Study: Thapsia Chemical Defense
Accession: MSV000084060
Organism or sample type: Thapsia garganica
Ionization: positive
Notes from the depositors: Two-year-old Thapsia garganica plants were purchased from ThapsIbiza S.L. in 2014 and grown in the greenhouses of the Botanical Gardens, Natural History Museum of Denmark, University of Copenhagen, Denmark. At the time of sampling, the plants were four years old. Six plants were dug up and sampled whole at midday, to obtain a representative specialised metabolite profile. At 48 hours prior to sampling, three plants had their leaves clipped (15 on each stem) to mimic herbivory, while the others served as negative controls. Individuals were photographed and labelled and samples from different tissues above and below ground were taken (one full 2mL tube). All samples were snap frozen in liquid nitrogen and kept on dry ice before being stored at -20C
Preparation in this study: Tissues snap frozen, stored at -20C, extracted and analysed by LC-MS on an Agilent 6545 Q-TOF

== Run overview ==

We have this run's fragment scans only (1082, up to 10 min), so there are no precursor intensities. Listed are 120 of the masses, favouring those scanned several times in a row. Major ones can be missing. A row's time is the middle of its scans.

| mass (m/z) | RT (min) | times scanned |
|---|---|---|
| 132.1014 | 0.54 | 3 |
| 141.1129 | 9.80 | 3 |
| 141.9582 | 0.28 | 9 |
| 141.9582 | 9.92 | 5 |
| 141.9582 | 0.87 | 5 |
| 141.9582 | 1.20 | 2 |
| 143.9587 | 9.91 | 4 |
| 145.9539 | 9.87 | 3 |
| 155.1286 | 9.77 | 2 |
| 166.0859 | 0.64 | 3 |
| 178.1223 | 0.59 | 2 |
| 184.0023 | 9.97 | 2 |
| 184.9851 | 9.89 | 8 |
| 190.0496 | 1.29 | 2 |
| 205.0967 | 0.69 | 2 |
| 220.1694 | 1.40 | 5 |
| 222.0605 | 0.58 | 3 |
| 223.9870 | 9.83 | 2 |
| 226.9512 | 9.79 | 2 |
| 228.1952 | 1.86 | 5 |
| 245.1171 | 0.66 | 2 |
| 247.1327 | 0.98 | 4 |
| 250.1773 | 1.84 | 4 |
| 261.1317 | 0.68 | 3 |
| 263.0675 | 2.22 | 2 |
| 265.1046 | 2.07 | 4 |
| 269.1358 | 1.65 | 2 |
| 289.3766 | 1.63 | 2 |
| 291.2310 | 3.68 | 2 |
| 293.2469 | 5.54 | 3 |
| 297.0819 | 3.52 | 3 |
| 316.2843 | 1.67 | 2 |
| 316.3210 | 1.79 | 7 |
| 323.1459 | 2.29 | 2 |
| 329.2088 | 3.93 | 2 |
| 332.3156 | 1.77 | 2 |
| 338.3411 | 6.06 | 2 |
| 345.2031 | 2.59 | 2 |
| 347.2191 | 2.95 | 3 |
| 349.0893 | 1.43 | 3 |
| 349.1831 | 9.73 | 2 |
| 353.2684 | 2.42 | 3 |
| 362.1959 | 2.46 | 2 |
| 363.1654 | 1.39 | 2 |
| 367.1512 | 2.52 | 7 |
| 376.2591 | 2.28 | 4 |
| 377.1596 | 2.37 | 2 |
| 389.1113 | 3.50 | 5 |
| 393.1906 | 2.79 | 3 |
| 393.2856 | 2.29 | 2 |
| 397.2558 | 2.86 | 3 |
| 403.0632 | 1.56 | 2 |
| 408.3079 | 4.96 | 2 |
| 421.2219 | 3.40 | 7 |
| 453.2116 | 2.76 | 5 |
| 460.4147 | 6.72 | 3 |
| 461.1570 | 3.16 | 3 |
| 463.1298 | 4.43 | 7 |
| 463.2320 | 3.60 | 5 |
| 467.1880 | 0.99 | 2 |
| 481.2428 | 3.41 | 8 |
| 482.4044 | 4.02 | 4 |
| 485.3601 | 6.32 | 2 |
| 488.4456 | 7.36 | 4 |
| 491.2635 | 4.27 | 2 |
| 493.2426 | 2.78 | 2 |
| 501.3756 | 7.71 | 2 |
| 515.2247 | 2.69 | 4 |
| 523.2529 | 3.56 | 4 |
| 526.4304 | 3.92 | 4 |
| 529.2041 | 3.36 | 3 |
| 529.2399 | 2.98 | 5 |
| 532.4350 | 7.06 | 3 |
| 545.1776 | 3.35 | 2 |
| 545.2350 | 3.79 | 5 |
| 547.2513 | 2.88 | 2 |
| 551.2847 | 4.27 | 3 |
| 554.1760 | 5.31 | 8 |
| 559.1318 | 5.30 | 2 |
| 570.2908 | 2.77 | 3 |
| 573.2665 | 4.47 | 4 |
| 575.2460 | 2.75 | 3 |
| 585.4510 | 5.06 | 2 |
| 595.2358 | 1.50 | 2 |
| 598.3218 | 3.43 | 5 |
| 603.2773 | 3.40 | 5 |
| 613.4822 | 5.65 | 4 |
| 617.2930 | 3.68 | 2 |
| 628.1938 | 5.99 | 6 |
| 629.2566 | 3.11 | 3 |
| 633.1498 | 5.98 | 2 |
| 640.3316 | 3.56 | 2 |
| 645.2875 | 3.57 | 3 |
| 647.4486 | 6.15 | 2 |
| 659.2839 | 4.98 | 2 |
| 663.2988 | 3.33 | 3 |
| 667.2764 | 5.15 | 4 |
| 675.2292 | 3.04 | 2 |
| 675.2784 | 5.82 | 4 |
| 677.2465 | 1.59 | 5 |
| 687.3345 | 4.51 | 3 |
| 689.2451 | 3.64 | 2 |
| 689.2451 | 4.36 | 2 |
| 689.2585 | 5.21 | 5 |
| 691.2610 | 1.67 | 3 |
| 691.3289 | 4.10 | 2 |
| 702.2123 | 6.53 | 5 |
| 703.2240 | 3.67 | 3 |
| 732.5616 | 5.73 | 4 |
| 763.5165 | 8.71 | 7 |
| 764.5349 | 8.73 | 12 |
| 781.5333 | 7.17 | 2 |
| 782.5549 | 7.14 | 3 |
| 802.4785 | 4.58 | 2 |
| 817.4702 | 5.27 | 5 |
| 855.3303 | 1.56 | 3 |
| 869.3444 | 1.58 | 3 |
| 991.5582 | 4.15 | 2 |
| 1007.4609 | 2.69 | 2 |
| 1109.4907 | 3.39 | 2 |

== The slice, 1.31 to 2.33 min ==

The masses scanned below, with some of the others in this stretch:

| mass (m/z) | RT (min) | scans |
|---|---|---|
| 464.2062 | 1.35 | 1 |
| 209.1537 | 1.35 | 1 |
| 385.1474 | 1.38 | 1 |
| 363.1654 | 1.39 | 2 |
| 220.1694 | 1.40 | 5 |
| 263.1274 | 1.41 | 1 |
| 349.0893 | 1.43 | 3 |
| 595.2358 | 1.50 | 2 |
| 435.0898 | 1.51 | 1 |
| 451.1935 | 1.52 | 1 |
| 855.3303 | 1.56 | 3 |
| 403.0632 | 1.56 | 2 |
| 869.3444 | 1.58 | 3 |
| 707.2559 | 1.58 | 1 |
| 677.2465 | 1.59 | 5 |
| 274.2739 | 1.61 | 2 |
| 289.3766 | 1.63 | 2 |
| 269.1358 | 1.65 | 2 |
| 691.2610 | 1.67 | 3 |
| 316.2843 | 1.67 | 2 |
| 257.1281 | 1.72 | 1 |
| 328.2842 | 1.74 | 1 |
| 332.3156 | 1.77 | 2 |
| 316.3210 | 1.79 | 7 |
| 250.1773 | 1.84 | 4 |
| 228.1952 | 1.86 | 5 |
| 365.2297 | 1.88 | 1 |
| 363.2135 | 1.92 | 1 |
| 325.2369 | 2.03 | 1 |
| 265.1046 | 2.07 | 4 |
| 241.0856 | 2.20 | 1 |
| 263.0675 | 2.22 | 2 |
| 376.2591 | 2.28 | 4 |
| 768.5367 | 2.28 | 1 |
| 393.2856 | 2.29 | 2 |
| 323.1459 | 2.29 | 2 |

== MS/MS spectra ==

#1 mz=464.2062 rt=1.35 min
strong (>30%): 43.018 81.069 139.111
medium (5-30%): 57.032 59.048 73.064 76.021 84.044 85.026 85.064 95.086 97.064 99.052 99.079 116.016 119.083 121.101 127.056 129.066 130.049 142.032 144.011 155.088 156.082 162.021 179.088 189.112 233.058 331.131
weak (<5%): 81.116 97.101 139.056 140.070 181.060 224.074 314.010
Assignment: C19H34N3O8S+; most likely C19H33N3O8S as [M+H]+. No structure assigned. Class: Carboxylic acids and derivatives.
Peak assignments:
m/z 43.018 C2H3O+
m/z 73.064 C4H9O+
m/z 76.021 C2H6NS+
m/z 81.069 C6H9+
m/z 84.044 C4H6NO+
m/z 85.064 C5H9O+
m/z 95.086 C7H11+
m/z 97.064 C6H9O+
m/z 97.101 C7H13+
m/z 99.079 C6H11O+
m/z 116.016 C4H6NOS+
m/z 121.101 C9H13+
m/z 129.066 C5H9N2O2+
m/z 130.049 C5H8NO3+
m/z 139.056 C8H11S+
m/z 139.111 C9H15O+
m/z 142.032 C6H8NOS+
m/z 144.011 C5H6NO2S+
m/z 155.088 C9H15S+
m/z 162.021 C5H8NO3S+
m/z 179.088 C11H15S+
m/z 189.112 C9H17O4+
m/z 224.074 C11H14NO2S+
m/z 331.131 C14H23N2O5S+ (loss of C5H11NO3)

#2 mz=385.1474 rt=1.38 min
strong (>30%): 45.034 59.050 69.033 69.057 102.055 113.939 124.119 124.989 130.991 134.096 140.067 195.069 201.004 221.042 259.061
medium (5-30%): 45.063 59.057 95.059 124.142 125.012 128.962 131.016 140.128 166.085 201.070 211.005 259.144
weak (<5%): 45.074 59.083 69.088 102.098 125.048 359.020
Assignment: Ion formula C16H26NaO9+; adduct and structure open. This ion alone may not settle the call. Some main peaks are unassigned, so the spectrum may be mixed.

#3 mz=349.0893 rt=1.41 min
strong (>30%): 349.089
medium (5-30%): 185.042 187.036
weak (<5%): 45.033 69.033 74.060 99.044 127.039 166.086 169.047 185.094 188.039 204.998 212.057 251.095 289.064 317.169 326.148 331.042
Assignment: C15H18NaO8+; most likely C15H18O8 as [M+Na]+. No structure assigned.
Peak assignments:
m/z 169.047 C6H10NaO4+ (loss of C9H8O4)
m/z 185.042 C6H10NaO5+ (loss of C9H8O3)
m/z 185.094 C11H14NaO+ (loss of C4H4O7)
m/z 187.036 C9H8NaO3+ (loss of C6H10O5)
m/z 349.089 C15H18NaO8+ (precursor)
Possible structures for C15H18O8 [M+Na]+ (probability):
O=C(C=Cc1ccccc1O)OC1OC(CO)C(O)C(O)C1O (0.08)
O=C(O)C=Cc1ccccc1OC1OC(CO)C(O)C(O)C1O (0.05)
O=C(O)C=Cc1ccc(OC2OC(CO)C(O)C(O)C2O)cc1 (0.05)
Coumaroyl Hexoside, O=C(C=Cc1ccc(O)cc1)OC1OC(CO)C(O)C(O)C1O (0.05)
something else (0.77)

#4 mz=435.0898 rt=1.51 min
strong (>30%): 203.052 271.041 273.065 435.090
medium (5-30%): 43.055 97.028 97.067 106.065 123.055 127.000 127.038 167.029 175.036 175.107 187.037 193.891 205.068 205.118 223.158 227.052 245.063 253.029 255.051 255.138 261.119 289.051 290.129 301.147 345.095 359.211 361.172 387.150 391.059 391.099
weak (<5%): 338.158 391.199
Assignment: Tentative composition C18H20NaO11+.
Peak assignments:
m/z 43.055 C3H7+
m/z 97.028 C5H5O2+
m/z 127.000 C3H4NaO4+
m/z 127.038 C6H7O3+
m/z 175.036 C8H8NaO3+
m/z 187.037 C9H8NaO3+
m/z 203.052 C6H12NaO6+
m/z 205.068 C6H14NaO6+
m/z 227.052 C8H12NaO6+
m/z 255.051 C11H11O7+ (loss of C7H9NaO4)
m/z 271.041 C9H12NaO8+ (loss of C9H8O3)
m/z 289.051 C9H14NaO9+ (loss of C9H6O2)
m/z 391.099 C17H20NaO9+ (loss of CO2)
m/z 435.090 C18H20NaO11+ (precursor)

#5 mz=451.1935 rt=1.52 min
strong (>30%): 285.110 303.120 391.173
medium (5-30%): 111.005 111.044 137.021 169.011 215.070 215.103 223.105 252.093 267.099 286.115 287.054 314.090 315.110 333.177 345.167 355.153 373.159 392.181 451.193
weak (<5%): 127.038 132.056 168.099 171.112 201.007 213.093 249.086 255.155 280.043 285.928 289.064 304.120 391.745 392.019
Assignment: Tentative composition C21H32NaO9+. This scan alone may not settle the call.
Peak assignments:
m/z 111.005 C3H4NaO3+
m/z 111.044 C6H7O2+
m/z 127.038 C6H7O3+
m/z 137.021 C5H6NaO3+
m/z 169.011 C5H6NaO5+
m/z 215.070 C13H11O3+
m/z 215.103 C12H16NaO2+
m/z 285.110 C15H18NaO4+ (loss of C6H14O5)
m/z 303.120 C15H20NaO5+ (loss of C6H12O4)
m/z 373.159 C19H26NaO6+ (loss of C2H6O3)
m/z 451.193 C21H32NaO9+ (precursor)

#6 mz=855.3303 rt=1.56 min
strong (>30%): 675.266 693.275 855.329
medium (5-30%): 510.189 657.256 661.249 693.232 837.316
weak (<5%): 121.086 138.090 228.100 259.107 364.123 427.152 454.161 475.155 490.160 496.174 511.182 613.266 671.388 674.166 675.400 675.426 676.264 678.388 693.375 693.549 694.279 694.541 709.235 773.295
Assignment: C41H51N4O16+; most likely C41H50N4O16 as [M+H]+. No structure assigned. This scan alone may not settle the call.
Peak assignments:
m/z 675.266 C35H39N4O10+ (loss of C6H12O6)
m/z 693.275 C35H41N4O11+ (loss of C6H10O5)
m/z 837.316 C41H49N4O15+ (loss of H2O)
m/z 855.329 C41H51N4O16+ (precursor)

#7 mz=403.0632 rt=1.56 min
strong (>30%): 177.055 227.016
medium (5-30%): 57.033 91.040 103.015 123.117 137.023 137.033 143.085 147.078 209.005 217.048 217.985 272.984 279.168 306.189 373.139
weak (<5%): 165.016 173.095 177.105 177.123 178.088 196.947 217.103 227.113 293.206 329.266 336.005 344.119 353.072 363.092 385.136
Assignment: C17H16NaO10+; most likely C17H16O10 as [M+Na]+. No structure assigned. This scan alone may not settle the call.
Peak assignments:
m/z 57.033 C3H5O+
m/z 91.040 C3H7O3+
m/z 103.015 C5H4NaO+
m/z 137.023 C7H5O3+
m/z 143.085 C11H11+
m/z 173.095 C12H13O+
m/z 177.055 C10H9O3+
m/z 209.005 C7H6NaO6+ (loss of C10H10O4)
m/z 217.048 C12H9O4+ (loss of C5H7NaO6)
m/z 227.016 C7H8NaO7+ (loss of C10H8O3)
m/z 272.984 C7H6NaO10+ (loss of C10H10)

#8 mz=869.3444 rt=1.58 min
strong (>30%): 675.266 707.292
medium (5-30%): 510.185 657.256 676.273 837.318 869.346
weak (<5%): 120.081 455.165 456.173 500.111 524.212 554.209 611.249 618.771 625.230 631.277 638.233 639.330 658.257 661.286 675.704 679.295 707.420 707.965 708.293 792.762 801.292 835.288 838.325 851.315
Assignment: C42H53N4O16+; most likely C42H52N4O16 as [M+H]+. No structure assigned. Class: Tetrapyrroles and derivatives.
Peak assignments:
m/z 510.185 C26H28N3O8+
m/z 837.318 C41H49N4O15+ (loss of CH4O)
m/z 869.346 C42H53N4O16+ (precursor)

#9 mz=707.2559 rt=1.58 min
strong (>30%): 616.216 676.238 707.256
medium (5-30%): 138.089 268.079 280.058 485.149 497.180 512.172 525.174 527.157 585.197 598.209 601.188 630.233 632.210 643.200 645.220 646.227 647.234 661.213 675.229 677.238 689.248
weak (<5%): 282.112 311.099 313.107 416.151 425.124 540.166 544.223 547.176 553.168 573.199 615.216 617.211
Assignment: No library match. Tentative formulas, best first: C32H40FN4O13+, score 0.69; C38H40N2NaO10+, score 0.20; C35H39N4O12+, score 0.08. Top candidate: [M+H]+ of C32H39FN4O13. If C32H40FN4O13+: peaks explained: 689.248 C32H38FN4O12+, 675.229 C31H36FN4O12+, 661.213 C30H34FN4O12+, 647.234 C30H36FN4O11+, 645.220 C30H34FN4O11+, 643.200 C30H32FN4O11+, 598.209 C31H33FNO10+. Losses from the precursor: CH4O to 675.229, C2H6O to 661.213, C2H4O2 to 647.234.

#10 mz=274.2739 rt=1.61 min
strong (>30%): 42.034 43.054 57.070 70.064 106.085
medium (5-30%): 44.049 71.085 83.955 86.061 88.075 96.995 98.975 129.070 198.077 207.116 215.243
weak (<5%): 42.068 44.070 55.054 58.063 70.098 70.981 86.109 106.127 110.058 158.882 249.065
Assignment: C16H36NO2+; most likely C16H35NO2 as [M+H]+. No structure assigned.
Peak assignments:
m/z 42.034 C2H4N+
m/z 43.054 C3H7+
m/z 44.049 C2H6N+
m/z 57.070 C4H9+
m/z 70.064 C4H8N+
m/z 71.085 C5H11+
m/z 86.061 C4H8NO+
m/z 88.075 C4H10NO+ (loss of C12H26O)
m/z 106.085 C4H12NO2+ (loss of C12H24)
Possible structures (probability):
Lauryldiethanolamine, CCCCCCCCCCCCN(CCO)CCO as [M+H]+ (0.46)
Palmitic acid, CCCCCCCCCCCCCCCC(=O)O as [M+NH4]+ (0.04)
something else (0.50)

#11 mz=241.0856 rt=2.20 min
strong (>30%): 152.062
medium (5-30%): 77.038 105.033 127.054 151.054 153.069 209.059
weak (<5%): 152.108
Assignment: Level 2: Methyl 2-benzoylbenzoate | C15H12O3 | [M+H]+ | COC(=O)c1ccccc1C(=O)c1ccccc1.
Peak assignments:
m/z 77.038 C6H5+ phenyl
m/z 105.033 C7H5O+ benzoyl
m/z 127.054 C10H7+ (loss of C5H6O3)
m/z 151.054 C12H7+ (loss of C3H6O3)
m/z 152.062 C12H8+•
m/z 153.069 C12H9+ (loss of C3H4O3)
m/z 209.059 C14H9O2+ (loss of CH4O)

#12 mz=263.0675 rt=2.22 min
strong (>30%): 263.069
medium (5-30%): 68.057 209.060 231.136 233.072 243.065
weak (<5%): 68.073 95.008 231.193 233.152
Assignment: Comes out with scan 11, and together they fit one molecule, C15H12O3, as [M+H]+ there and [M+Na]+ here. The ion is then C15H12NaO3+.

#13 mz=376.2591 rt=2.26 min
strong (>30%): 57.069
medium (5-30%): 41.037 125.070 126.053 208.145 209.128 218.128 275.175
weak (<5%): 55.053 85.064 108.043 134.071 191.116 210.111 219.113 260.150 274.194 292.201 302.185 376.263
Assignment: [M+H]+ of C21H33N3O3, probably CC(C)(C)C(=O)Nc1cc(NC(=O)C(C)(C)C)cc(NC(=O)C(C)(C)C)c1.
Peak assignments:
m/z 41.037 C3H5+
m/z 57.069 C4H9+ from *C(C)(C)C
m/z 125.070 C6H9N2O+
m/z 191.116 C11H15N2O+ (loss of C10H19NO2)
m/z 208.145 C11H18N3O+ (loss of C10H16O2)
m/z 209.128 C11H17N2O2+ (loss of C10H17NO)
m/z 218.128 C12H16N3O+ (loss of C9H18O2)
m/z 275.175 C16H23N2O2+ from *c1cc(NC(=O)C(C)(C)C)cc(NC(=O)C(C)(C)C)c1
m/z 302.185 C17H24N3O2+ (loss of C4H10O)
m/z 376.263 C21H34N3O3+ (precursor)
Possible structures for C21H33N3O3 [M+H]+ (probability):
CC(C)(C)C(=O)Nc1cc(NC(=O)C(C)(C)C)cc(NC(=O)C(C)(C)C)c1 (0.73)
something else (0.27)

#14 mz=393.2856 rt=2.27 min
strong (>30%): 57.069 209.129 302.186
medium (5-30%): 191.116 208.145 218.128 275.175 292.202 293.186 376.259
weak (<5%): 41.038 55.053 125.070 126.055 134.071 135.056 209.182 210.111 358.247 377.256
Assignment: Comes out with scan 13, and the two masses fit one molecule, C21H33N3O3, as [M+H]+ there and [M+NH4]+ here. So this ion is probably C21H37N4O3+.
Peak assignments:
m/z 57.069 C4H9+
m/z 208.145 C11H18N3O+ (loss of C10H19NO2)
m/z 209.129 C11H17N2O2+ (loss of C10H20N2O)
m/z 210.111 C11H16NO3+ (loss of C10H21N3)
m/z 218.128 C12H16N3O+ (loss of C9H21NO2)
m/z 275.175 C16H23N2O2+ (loss of C5H14N2O)
m/z 292.202 C16H26N3O2+ (loss of C5H11NO)
m/z 293.186 C16H25N2O3+ (loss of C5H12N2)
m/z 302.186 C19H26O3+•
m/z 376.259 C21H34N3O3+ (loss of NH3)

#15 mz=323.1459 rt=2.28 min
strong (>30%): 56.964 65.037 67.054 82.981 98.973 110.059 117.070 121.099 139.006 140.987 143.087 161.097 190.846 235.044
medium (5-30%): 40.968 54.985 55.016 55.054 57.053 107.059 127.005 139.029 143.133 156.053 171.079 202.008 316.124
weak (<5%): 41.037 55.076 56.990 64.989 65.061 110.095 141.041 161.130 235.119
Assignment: Tentative composition C15H24NaO6+. This scan alone may not settle the call. Some main peaks are unassigned, so the spectrum may be mixed.

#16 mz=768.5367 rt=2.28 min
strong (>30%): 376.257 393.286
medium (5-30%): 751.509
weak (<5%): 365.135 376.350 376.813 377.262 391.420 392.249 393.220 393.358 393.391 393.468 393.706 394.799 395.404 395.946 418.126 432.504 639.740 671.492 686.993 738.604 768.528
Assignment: Elutes with scan 13, and together they fit one molecule, C21H33N3O3, as [M+H]+ there and [2M+NH4]+ here. [2M+NH4]+ of C21H33N3O3; best candidate, uncertain: CC(C)(C)C(=O)Nc1cc(NC(=O)C(C)(C)C)cc(NC(=O)C(C)(C)C)c1. This ion alone may not settle the call.
Peak assignments:
m/z 376.257 C21H34N3O3+
m/z 751.509 C42H67N6O6+ (loss of NH3)
m/z 768.528 C42H70N7O6+ (precursor)

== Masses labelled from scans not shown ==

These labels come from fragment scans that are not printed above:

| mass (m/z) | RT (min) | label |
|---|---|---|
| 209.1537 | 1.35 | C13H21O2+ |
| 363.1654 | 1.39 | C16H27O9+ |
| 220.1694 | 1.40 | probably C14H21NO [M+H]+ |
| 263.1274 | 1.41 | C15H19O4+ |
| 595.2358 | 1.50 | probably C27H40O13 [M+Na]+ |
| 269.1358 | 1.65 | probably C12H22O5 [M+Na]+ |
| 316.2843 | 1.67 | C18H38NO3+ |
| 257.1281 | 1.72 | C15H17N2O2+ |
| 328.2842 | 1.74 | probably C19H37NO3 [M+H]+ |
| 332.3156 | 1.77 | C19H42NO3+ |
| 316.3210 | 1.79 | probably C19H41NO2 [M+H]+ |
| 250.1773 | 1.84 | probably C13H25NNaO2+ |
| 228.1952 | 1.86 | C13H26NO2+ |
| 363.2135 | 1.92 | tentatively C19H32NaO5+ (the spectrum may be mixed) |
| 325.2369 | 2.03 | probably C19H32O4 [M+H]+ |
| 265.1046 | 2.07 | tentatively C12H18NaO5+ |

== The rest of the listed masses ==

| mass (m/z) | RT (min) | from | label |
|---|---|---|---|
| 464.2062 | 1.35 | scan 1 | probably C19H33N3O8S [M+H]+ |
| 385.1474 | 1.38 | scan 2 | probably C16H26NaO9+ (the spectrum may be mixed) |
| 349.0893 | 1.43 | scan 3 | probably C15H18O8 [M+Na]+ |
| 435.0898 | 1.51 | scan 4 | tentatively C18H20NaO11+ |
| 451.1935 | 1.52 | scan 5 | tentatively C21H32NaO9+ |
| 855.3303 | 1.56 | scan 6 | probably C41H50N4O16 [M+H]+ |
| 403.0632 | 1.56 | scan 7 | probably C17H16O10 [M+Na]+ |
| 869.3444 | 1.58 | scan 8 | probably C42H52N4O16 [M+H]+ |
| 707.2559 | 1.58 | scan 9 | unknown |
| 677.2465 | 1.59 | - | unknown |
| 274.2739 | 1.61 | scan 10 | probably C16H35NO2 [M+H]+ |
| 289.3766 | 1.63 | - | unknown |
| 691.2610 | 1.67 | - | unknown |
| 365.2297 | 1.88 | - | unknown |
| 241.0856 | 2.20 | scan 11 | putatively Methyl 2-benzoylbenzoate, C15H12O3 [M+H]+, usually a lab contaminant |
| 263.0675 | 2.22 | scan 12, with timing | probably [M+Na]+ of the molecule that gives 241.0856 (putatively Methyl 2-benzoylbenzoate), usually a lab contaminant |
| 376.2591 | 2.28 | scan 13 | likely CC(C)(C)C(=O)Nc1cc(NC(=O)C(C)(C)C)cc(NC(=O)C(C)(C)C)c1, C21H33N3O3 [M+H]+, usually a lab contaminant |
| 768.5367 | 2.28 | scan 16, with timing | probably [2M+NH4]+ of the molecule that gives 376.2591 (C21H33N3O3), usually a lab contaminant |
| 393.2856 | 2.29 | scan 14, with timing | probably [M+NH4]+ of the molecule that gives 376.2591 (C21H33N3O3), usually a lab contaminant |
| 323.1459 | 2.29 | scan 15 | tentatively C15H24NaO6+ (the spectrum may be mixed) |

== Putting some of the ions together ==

- At 2.20 min, 2 masses probably come from one molecule, putatively Methyl 2-benzoylbenzoate (C15H12O3), usually a lab contaminant: 241.0856 [M+H]+ and 263.0675 [M+Na]+.
- At 2.28 min, 3 masses probably come from one molecule, likely CC(C)(C)C(=O)Nc1cc(NC(=O)C(C)(C)C)cc(NC(=O)C(C)(C)C)c1 (C21H33N3O3), usually a lab contaminant: 376.2591 [M+H]+, 393.2856 [M+NH4]+ and 768.5367 [2M+NH4]+.